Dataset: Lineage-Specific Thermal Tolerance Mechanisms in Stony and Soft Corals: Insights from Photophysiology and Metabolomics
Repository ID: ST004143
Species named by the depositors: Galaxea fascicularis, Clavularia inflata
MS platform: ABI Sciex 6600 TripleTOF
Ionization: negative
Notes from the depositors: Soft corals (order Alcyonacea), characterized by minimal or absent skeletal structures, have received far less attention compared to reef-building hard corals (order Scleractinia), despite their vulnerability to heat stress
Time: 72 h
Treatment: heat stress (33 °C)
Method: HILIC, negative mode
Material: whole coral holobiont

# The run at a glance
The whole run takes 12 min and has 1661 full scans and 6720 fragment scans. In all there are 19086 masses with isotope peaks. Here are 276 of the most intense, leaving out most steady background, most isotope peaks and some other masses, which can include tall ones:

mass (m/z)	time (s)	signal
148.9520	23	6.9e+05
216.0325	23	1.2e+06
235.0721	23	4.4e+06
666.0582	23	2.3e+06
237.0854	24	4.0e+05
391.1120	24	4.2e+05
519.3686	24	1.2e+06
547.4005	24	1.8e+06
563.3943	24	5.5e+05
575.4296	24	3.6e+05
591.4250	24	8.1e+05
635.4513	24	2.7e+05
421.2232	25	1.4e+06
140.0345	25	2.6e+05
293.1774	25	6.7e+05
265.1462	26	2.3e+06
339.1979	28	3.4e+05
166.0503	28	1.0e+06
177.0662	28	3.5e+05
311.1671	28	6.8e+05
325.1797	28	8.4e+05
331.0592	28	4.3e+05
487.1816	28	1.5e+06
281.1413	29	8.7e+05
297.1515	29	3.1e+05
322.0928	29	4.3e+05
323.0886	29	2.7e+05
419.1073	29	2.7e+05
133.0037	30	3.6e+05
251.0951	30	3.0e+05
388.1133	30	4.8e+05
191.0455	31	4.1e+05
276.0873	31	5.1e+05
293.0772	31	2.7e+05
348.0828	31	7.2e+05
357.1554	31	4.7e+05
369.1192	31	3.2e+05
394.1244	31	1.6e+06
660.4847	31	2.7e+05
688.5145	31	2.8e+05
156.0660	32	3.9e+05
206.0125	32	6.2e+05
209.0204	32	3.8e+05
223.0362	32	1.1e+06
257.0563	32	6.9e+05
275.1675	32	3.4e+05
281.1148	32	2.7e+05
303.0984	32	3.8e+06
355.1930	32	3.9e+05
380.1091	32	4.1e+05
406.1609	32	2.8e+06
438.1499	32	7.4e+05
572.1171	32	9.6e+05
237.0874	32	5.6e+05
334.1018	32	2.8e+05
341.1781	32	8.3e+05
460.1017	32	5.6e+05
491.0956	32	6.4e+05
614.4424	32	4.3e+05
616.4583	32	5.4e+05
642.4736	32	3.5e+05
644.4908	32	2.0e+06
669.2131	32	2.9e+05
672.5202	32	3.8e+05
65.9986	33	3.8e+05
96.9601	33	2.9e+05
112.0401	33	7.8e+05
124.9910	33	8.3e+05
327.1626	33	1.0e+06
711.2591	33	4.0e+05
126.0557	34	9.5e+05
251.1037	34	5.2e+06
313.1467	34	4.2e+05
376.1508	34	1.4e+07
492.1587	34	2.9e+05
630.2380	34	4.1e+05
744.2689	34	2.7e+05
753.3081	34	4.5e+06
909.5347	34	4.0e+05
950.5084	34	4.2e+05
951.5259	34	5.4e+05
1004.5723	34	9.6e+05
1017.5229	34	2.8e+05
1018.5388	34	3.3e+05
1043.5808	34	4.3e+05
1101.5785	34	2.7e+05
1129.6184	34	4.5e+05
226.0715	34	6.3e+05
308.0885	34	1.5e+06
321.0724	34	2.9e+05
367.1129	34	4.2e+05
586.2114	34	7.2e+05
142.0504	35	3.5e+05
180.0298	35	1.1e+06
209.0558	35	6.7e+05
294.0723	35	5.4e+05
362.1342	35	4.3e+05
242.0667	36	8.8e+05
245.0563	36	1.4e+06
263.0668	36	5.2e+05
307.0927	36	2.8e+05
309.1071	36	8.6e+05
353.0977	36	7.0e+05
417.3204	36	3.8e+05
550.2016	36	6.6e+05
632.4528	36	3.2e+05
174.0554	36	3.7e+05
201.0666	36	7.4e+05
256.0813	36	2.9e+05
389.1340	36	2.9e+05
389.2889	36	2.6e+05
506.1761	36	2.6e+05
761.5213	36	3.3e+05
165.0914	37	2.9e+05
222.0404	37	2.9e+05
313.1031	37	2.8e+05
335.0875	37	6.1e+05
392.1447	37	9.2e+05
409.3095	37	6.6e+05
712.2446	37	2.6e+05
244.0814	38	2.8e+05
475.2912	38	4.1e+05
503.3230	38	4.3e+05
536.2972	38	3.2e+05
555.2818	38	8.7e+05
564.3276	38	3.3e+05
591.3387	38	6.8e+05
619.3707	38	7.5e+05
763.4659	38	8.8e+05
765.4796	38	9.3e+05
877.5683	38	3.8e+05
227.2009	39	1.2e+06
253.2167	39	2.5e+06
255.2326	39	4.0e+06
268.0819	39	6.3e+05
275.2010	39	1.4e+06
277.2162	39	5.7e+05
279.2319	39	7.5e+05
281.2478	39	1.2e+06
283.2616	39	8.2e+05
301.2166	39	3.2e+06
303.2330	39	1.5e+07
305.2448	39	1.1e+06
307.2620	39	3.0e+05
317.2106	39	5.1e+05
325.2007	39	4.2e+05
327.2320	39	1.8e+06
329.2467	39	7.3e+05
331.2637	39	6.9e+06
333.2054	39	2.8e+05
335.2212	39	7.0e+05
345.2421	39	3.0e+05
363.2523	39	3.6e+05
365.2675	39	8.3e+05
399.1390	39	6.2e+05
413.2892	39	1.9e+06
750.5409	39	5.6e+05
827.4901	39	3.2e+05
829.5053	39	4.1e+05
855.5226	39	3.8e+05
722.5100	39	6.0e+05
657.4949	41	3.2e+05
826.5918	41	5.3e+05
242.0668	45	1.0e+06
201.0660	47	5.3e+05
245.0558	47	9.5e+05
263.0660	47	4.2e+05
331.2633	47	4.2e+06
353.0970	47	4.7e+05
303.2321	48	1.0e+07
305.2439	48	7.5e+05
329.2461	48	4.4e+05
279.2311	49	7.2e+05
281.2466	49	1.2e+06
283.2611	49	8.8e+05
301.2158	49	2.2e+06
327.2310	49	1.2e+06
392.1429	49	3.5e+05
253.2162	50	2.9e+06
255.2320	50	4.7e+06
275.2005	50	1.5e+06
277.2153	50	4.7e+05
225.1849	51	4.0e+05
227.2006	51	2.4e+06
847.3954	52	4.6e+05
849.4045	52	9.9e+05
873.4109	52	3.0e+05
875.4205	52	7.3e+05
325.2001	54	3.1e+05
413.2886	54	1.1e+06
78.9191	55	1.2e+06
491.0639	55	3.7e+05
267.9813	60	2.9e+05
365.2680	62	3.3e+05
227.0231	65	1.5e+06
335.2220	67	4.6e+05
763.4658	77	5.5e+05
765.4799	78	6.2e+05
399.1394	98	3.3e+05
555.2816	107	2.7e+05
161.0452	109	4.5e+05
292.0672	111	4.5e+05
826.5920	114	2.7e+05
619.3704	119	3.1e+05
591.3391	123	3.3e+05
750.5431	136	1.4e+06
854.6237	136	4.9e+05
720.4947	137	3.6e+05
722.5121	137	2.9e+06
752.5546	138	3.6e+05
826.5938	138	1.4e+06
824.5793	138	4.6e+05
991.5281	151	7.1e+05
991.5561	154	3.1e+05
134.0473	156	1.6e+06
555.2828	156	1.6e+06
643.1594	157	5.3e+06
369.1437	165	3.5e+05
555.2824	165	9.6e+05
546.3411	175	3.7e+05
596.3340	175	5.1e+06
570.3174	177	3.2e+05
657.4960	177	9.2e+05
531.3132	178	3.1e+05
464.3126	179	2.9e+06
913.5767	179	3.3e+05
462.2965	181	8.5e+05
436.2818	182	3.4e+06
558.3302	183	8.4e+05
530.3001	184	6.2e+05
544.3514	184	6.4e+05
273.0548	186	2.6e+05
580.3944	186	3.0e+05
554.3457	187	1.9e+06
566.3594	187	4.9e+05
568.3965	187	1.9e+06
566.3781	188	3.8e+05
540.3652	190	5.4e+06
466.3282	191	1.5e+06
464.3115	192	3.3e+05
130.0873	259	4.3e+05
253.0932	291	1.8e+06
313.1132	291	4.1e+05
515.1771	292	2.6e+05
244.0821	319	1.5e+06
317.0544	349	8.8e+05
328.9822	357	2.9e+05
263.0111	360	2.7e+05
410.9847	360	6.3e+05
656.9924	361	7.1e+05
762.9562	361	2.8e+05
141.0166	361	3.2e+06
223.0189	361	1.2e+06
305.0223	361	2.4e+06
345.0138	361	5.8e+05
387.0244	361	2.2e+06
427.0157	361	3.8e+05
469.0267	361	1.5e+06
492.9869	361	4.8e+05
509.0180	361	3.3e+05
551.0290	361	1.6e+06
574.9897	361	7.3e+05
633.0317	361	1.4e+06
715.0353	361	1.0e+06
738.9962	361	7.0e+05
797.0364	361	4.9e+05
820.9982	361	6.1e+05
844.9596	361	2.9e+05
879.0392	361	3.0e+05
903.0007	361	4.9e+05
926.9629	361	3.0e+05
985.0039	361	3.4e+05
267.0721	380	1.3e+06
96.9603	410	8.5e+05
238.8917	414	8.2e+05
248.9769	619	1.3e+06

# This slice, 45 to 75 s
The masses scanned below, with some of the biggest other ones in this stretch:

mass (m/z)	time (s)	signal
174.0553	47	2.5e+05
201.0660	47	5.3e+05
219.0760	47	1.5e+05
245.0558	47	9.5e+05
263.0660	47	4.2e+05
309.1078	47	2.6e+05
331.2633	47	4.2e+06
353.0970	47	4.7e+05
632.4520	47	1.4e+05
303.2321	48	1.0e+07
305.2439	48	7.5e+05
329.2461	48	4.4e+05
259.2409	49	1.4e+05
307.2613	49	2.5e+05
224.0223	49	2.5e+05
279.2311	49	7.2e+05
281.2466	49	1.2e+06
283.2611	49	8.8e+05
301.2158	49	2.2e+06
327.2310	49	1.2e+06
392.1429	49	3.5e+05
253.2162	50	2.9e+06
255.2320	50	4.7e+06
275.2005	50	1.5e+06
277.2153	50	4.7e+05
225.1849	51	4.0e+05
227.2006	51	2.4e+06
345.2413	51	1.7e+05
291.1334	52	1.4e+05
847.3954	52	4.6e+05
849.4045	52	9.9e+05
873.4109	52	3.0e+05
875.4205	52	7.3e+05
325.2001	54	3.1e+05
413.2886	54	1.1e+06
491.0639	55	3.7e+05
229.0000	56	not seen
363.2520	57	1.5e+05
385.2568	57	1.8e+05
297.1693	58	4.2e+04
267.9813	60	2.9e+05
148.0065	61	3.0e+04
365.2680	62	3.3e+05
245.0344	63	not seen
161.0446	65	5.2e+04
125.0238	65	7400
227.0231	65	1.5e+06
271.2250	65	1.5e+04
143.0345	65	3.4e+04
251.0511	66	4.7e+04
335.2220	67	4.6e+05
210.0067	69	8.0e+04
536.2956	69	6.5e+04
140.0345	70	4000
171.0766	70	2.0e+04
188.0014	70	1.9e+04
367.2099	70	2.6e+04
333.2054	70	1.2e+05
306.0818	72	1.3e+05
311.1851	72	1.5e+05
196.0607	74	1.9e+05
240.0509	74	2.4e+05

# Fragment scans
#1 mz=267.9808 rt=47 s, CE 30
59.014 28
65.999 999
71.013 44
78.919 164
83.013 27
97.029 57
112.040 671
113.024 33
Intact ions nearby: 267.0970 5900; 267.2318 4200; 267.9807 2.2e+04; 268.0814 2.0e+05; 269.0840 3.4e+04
Reads as inorganic or metal-containing ion. A better scan would help confirm this. Confidence 0.78. The spectrum may be mixed.

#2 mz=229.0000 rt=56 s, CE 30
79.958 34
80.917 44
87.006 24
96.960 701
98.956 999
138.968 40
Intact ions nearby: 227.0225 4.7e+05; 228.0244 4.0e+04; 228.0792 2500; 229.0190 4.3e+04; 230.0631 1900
Best ion formula, uncertain: C5H9O8S-. This ion alone may not settle the call.

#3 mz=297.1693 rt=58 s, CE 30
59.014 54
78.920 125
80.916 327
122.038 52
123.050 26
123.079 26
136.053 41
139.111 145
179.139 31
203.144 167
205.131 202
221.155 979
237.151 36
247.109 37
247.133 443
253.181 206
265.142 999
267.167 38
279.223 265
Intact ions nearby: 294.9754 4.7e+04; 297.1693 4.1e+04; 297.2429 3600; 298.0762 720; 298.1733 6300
C16H25O5-; most likely C16H26O5 as [M-H]-. No structure assigned. Confidence 0.95.
Possible structures for C16H26O5 [M-H]- (probability): 13% 9-(2-methoxy-3,4-dimethyl-5-oxofuran-2-yl)nonanoic acid, COC1(CCCCCCCCC(=O)O)OC(=O)C(C)=C1C (in silico) | 87% something else
Assigned peaks: 265.142 C15H21O4- | 253.181 C15H25O3- | 247.133 C15H19O3- | 221.155 C14H21O2- | 203.144 C14H19O- | 139.111 C9H15O- | 59.014 C2H3O2-

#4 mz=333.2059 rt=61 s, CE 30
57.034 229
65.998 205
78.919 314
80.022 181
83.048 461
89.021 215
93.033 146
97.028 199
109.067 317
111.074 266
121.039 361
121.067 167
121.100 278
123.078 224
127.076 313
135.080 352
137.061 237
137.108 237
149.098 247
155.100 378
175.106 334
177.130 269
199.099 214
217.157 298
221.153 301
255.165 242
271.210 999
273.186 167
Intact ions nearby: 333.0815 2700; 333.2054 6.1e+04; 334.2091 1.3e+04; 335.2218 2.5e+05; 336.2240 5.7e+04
Best ion formula, uncertain: C20H29O4-. Some main peaks are unassigned, so the spectrum may be mixed.

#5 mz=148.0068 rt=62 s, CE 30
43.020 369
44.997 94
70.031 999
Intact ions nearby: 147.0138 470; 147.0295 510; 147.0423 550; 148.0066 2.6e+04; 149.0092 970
Best ion formula, uncertain: C4H6NO3S-. Confidence 0.64.
Possible structures for C4H7NO3S [M-H]- (probability): 37% 2-formamido-3-sulfanylpropanoic acid, O=CNC(CS)C(=O)O | 63% something else
Assigned peaks: 70.031 C3H4NO- | 44.997 CHO2- | 43.020 C2H3O-

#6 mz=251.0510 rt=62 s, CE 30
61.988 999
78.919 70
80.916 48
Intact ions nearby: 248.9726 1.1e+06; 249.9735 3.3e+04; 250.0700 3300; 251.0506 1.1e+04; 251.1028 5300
Best ion formula, uncertain: C7H11N2O8-. Confidence 0.58.

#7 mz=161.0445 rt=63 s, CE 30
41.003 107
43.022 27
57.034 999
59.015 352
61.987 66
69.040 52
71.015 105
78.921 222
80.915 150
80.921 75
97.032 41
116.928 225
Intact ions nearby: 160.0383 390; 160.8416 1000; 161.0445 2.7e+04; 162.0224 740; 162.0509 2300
C6H9O5-; most likely C6H10O5 as [M-H]-. No structure assigned. A better scan would help confirm this. Confidence 0.83.
Possible structures for C6H10O5 [M-H]- (probability): 7% 5,6-dihydroxy-2-oxohexanoic acid, O=C(O)C(=O)CCC(O)CO | 3% 1,6-anhydro-b-glucose, OC1C2COC(O2)C(O)C1O | 3% 3-hydroxy-5-(hydroxymethyl)oxolane-3-carboxylic acid, O=C(O)C1(O)COC(CO)C1 | 87% something else
Assigned peaks: 71.015 C3H3O2- | 59.015 C2H3O2- | 57.034 C3H5O- | 41.003 C2HO-

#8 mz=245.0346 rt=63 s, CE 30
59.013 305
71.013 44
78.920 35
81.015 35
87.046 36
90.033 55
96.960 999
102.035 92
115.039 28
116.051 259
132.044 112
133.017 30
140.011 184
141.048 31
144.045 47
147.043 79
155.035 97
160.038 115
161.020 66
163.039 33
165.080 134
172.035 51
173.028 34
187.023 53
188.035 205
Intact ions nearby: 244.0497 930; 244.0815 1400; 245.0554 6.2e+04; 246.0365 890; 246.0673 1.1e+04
Best ion formula, uncertain: C6H13O8S-. This ion alone may not settle the call. Confidence 0.69.
Assigned peaks: 96.960 HO4S- | 71.013 C3H3O2- | 59.013 C2H3O2-

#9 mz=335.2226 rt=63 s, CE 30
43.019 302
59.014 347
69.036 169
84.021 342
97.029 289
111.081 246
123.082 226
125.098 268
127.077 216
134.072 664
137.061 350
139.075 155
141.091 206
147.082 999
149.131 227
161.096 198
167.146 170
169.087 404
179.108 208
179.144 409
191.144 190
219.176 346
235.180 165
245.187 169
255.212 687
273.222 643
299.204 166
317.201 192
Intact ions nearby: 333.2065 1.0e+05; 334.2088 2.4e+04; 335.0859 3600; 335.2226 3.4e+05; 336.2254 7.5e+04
C20H31O4-; most likely C20H32O4 as [M-H]-. No structure assigned. Confidence 0.98.
Assigned peaks: 299.204 C20H27O2- | 273.222 C19H29O- | 255.212 C19H27- | 219.176 C15H23O- | 191.144 C13H19O- | 179.144 C12H19O- | 179.108 C11H15O2- | 169.087 C9H13O3- | 167.146 C11H19O- | 161.096 C11H13O- | 147.082 C10H11O- | 141.091 C8H13O2- | 139.075 C8H11O2- | 137.061 C8H9O2- | 127.077 C7H11O2- | 125.098 C8H13O- | 123.082 C8H11O- | 111.081 C7H11O- | 97.029 C5H5O2- | 69.036 C4H5O- | 59.014 C2H3O2- | 43.019 C2H3O-

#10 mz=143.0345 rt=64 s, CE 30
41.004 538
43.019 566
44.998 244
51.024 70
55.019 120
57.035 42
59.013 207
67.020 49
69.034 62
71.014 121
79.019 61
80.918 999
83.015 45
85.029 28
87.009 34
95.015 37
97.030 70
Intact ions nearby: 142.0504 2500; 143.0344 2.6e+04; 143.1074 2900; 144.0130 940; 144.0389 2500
Ion formula C6H7O4-; adduct and structure open. Confidence 0.99.
Assigned peaks: 97.030 C5H5O2- | 83.015 C4H3O2- | 79.019 C5H3O- | 71.014 C3H3O2- | 69.034 C4H5O- | 67.020 C4H3O- | 59.013 C2H3O2- | 57.035 C3H5O- | 55.019 C3H3O- | 51.024 C4H3- | 44.998 CHO2- | 43.019 C2H3O- | 41.004 C2HO-

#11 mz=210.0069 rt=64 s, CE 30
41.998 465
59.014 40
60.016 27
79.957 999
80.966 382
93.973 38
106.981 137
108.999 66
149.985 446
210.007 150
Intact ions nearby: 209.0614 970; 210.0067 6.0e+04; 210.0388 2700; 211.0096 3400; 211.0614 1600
Ion formula C5H8NO6S-; adduct and structure open. Confidence 0.99. Likely class: Carboxylic acids and derivatives.
Assigned peaks: 210.007 precursor | 149.985 C3H4NO4S- | 106.981 C2H3O3S- | 80.966 HO3S- | 41.998 CNO-

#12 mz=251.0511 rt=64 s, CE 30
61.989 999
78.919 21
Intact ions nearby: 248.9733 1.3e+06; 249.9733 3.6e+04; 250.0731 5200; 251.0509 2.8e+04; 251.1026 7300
Best ion formula, uncertain: C7H11N2O8-. Confidence 0.58.

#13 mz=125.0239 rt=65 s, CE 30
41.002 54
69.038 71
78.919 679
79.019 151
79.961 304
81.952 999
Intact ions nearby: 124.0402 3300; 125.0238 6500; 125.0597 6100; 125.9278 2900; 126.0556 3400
Best ion formula, uncertain: C6H5O3-. Some main peaks are unassigned, so the spectrum may be mixed. The spectrum may be mixed.

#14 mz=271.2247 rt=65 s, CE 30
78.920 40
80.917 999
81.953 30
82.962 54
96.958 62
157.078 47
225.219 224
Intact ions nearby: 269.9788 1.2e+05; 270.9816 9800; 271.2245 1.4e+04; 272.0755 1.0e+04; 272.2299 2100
Best ion formula, uncertain: C16H31O3-. Some main peaks are unassigned, so the spectrum may be mixed.

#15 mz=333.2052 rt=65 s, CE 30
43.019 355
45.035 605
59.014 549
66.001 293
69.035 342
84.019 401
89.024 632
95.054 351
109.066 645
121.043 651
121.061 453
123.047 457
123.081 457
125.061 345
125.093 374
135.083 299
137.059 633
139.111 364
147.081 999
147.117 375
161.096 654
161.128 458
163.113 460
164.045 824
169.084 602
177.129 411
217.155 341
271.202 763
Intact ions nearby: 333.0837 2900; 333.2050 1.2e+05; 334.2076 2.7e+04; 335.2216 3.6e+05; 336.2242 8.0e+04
Best ion formula, uncertain: C20H29O4-. Confidence 0.68.
Assigned peaks: 177.129 C12H17O- | 163.113 C11H15O- | 161.096 C11H13O- | 147.117 C11H15- | 147.081 C10H11O- | 137.059 C8H9O2- | 135.083 C9H11O- | 125.061 C7H9O2- | 123.081 C8H11O- | 123.047 C7H7O2- | 109.066 C7H9O- | 89.024 C3H5O3- | 69.035 C4H5O- | 59.014 C2H3O2- | 45.035 C2H5O- | 43.019 C2H3O-

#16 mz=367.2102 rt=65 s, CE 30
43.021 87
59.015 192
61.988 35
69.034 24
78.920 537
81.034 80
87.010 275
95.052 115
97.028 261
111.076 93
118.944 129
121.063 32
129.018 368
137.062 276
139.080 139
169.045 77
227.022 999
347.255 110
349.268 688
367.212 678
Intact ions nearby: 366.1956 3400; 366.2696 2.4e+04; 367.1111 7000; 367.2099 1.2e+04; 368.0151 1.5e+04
Ion formula C20H31O6-; adduct and structure open. A better scan would help confirm this. Some main peaks are unassigned, so the spectrum may be mixed. The spectrum may be mixed.

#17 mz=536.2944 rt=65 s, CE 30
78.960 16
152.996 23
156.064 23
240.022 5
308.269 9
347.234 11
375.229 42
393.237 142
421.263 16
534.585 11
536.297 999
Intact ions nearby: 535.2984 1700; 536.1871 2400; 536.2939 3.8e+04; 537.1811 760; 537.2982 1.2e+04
C25H47NO9P-; most likely C25H48NO9P as [M-H]-. No structure assigned.

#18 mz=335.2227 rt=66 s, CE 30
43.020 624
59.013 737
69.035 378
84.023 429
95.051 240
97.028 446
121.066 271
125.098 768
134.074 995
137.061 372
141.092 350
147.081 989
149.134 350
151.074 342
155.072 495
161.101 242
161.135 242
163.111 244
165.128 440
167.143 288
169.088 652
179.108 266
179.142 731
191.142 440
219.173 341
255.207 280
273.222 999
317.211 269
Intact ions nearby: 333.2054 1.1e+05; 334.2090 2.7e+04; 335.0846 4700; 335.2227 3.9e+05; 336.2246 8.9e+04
C20H31O4-; most likely C20H32O4 as [M-H]-. No structure assigned. Confidence 0.99.
Assigned peaks: 317.211 C20H29O3- | 273.222 C19H29O- | 219.173 C15H23O- | 191.142 C13H19O- | 179.108 C11H15O2- | 169.088 C9H13O3- | 167.143 C11H19O- | 165.128 C11H17O- | 163.111 C11H15O- | 161.135 C12H17- | 155.072 C8H11O3- | 149.134 C11H17- | 147.081 C10H11O- | 141.092 C8H13O2- | 137.061 C8H9O2- | 125.098 C8H13O- | 121.066 C8H9O- | 97.028 C5H5O2- | 95.051 C6H7O- | 69.035 C4H5O- | 59.013 C2H3O2- | 43.020 C2H3O-

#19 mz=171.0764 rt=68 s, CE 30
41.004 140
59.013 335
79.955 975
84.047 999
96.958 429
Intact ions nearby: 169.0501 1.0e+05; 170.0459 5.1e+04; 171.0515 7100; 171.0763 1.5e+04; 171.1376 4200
Ion formula C7H11N2O3-; adduct and structure open. A better scan would help confirm this. Confidence 0.91.
Assigned peaks: 84.047 C4H6NO- | 59.013 C2H3O2- | 41.004 C2HO-

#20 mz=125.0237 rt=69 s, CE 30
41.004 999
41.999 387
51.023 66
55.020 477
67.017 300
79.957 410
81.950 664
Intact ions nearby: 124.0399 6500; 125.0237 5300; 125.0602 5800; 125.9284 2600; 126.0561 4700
Ion formula C6H5O3-; adduct and structure open. Confidence 0.96.
Assigned peaks: 67.017 C4H3O- | 55.020 C3H3O- | 51.023 C4H3- | 41.004 C2HO-

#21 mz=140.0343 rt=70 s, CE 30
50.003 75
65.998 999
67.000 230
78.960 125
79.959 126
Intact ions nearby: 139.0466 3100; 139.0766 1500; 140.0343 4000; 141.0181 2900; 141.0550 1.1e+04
Best ion formula, uncertain: C6H6NO3-. Confidence 0.52.
Assigned peaks: 65.998 C3NO- | 50.003 C3N-

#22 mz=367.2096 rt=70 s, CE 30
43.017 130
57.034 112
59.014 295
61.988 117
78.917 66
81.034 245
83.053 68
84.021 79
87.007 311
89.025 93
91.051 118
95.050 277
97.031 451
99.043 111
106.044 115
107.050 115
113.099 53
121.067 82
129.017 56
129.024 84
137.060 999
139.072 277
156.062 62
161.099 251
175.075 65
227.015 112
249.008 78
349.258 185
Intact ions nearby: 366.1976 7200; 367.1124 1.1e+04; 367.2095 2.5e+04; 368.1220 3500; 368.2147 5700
Ion formula C20H31O6-; adduct and structure open. Confidence 0.99.
Assigned peaks: 175.075 C11H11O2- | 161.099 C11H13O- | 137.060 C8H9O2- | 121.067 C8H9O- | 107.050 C7H7O- | 99.043 C5H7O2- | 97.031 C5H5O2- | 95.050 C6H7O- | 89.025 C3H5O3- | 87.007 C3H3O3- | 81.034 C5H5O- | 59.014 C2H3O2- | 57.034 C3H5O- | 43.017 C2H3O-

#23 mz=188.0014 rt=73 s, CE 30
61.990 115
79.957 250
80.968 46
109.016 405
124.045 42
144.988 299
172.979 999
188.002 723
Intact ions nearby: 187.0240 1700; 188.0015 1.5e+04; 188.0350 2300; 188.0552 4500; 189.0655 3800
Ion formula C6H6NO4S-; adduct and structure open. Confidence 1.00.

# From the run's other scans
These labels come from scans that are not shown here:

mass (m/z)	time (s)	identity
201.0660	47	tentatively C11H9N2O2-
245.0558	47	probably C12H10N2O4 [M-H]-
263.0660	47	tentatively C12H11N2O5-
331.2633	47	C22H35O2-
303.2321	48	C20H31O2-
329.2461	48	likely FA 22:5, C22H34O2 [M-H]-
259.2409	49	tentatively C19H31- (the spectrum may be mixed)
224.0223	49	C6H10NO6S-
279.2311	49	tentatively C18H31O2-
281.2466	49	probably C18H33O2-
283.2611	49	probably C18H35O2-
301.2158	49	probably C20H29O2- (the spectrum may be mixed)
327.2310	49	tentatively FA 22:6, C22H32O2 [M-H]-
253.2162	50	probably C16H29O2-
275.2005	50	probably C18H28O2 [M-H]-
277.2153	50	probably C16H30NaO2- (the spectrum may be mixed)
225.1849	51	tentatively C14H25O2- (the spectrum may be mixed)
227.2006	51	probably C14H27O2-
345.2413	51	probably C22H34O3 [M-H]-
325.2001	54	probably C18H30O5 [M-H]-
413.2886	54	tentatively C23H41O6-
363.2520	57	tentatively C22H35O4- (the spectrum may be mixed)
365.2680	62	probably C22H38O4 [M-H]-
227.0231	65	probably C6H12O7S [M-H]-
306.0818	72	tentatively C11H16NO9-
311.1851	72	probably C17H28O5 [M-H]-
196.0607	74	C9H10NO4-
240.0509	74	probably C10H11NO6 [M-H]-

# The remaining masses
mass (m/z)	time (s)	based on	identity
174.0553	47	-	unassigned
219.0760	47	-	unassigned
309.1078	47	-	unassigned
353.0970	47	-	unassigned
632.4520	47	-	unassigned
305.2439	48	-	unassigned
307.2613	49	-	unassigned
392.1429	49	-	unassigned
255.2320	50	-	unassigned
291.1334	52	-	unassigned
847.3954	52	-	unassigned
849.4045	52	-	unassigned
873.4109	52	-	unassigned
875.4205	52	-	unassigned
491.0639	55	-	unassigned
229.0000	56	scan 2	tentatively C5H9O8S- (not in the survey scan, so doubtful)
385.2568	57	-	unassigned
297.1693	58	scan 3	probably C16H26O5 [M-H]-
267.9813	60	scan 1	probably an inorganic or metal-containing ion
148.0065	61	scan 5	tentatively C4H6NO3S-
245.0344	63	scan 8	tentatively C6H13O8S- (not in the survey scan, so doubtful)
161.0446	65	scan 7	probably C6H10O5 [M-H]-
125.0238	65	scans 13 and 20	tentatively C6H5O3- (the spectrum may be mixed)
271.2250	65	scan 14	tentatively C16H31O3- (the spectrum may be mixed)
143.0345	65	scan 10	C6H7O4-
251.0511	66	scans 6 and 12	tentatively C7H11N2O8-
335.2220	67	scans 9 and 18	probably C20H32O4 [M-H]-
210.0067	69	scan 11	C5H8NO6S-
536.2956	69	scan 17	probably C25H48NO9P [M-H]-
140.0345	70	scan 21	tentatively C6H6NO3-
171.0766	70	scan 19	probably C7H11N2O3-
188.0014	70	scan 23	C6H6NO4S-
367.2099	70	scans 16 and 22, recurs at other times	probably C20H31O6- (the spectrum may be mixed) (perhaps background, or a peak's tail)
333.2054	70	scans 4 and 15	tentatively C20H29O4- (the spectrum may be mixed)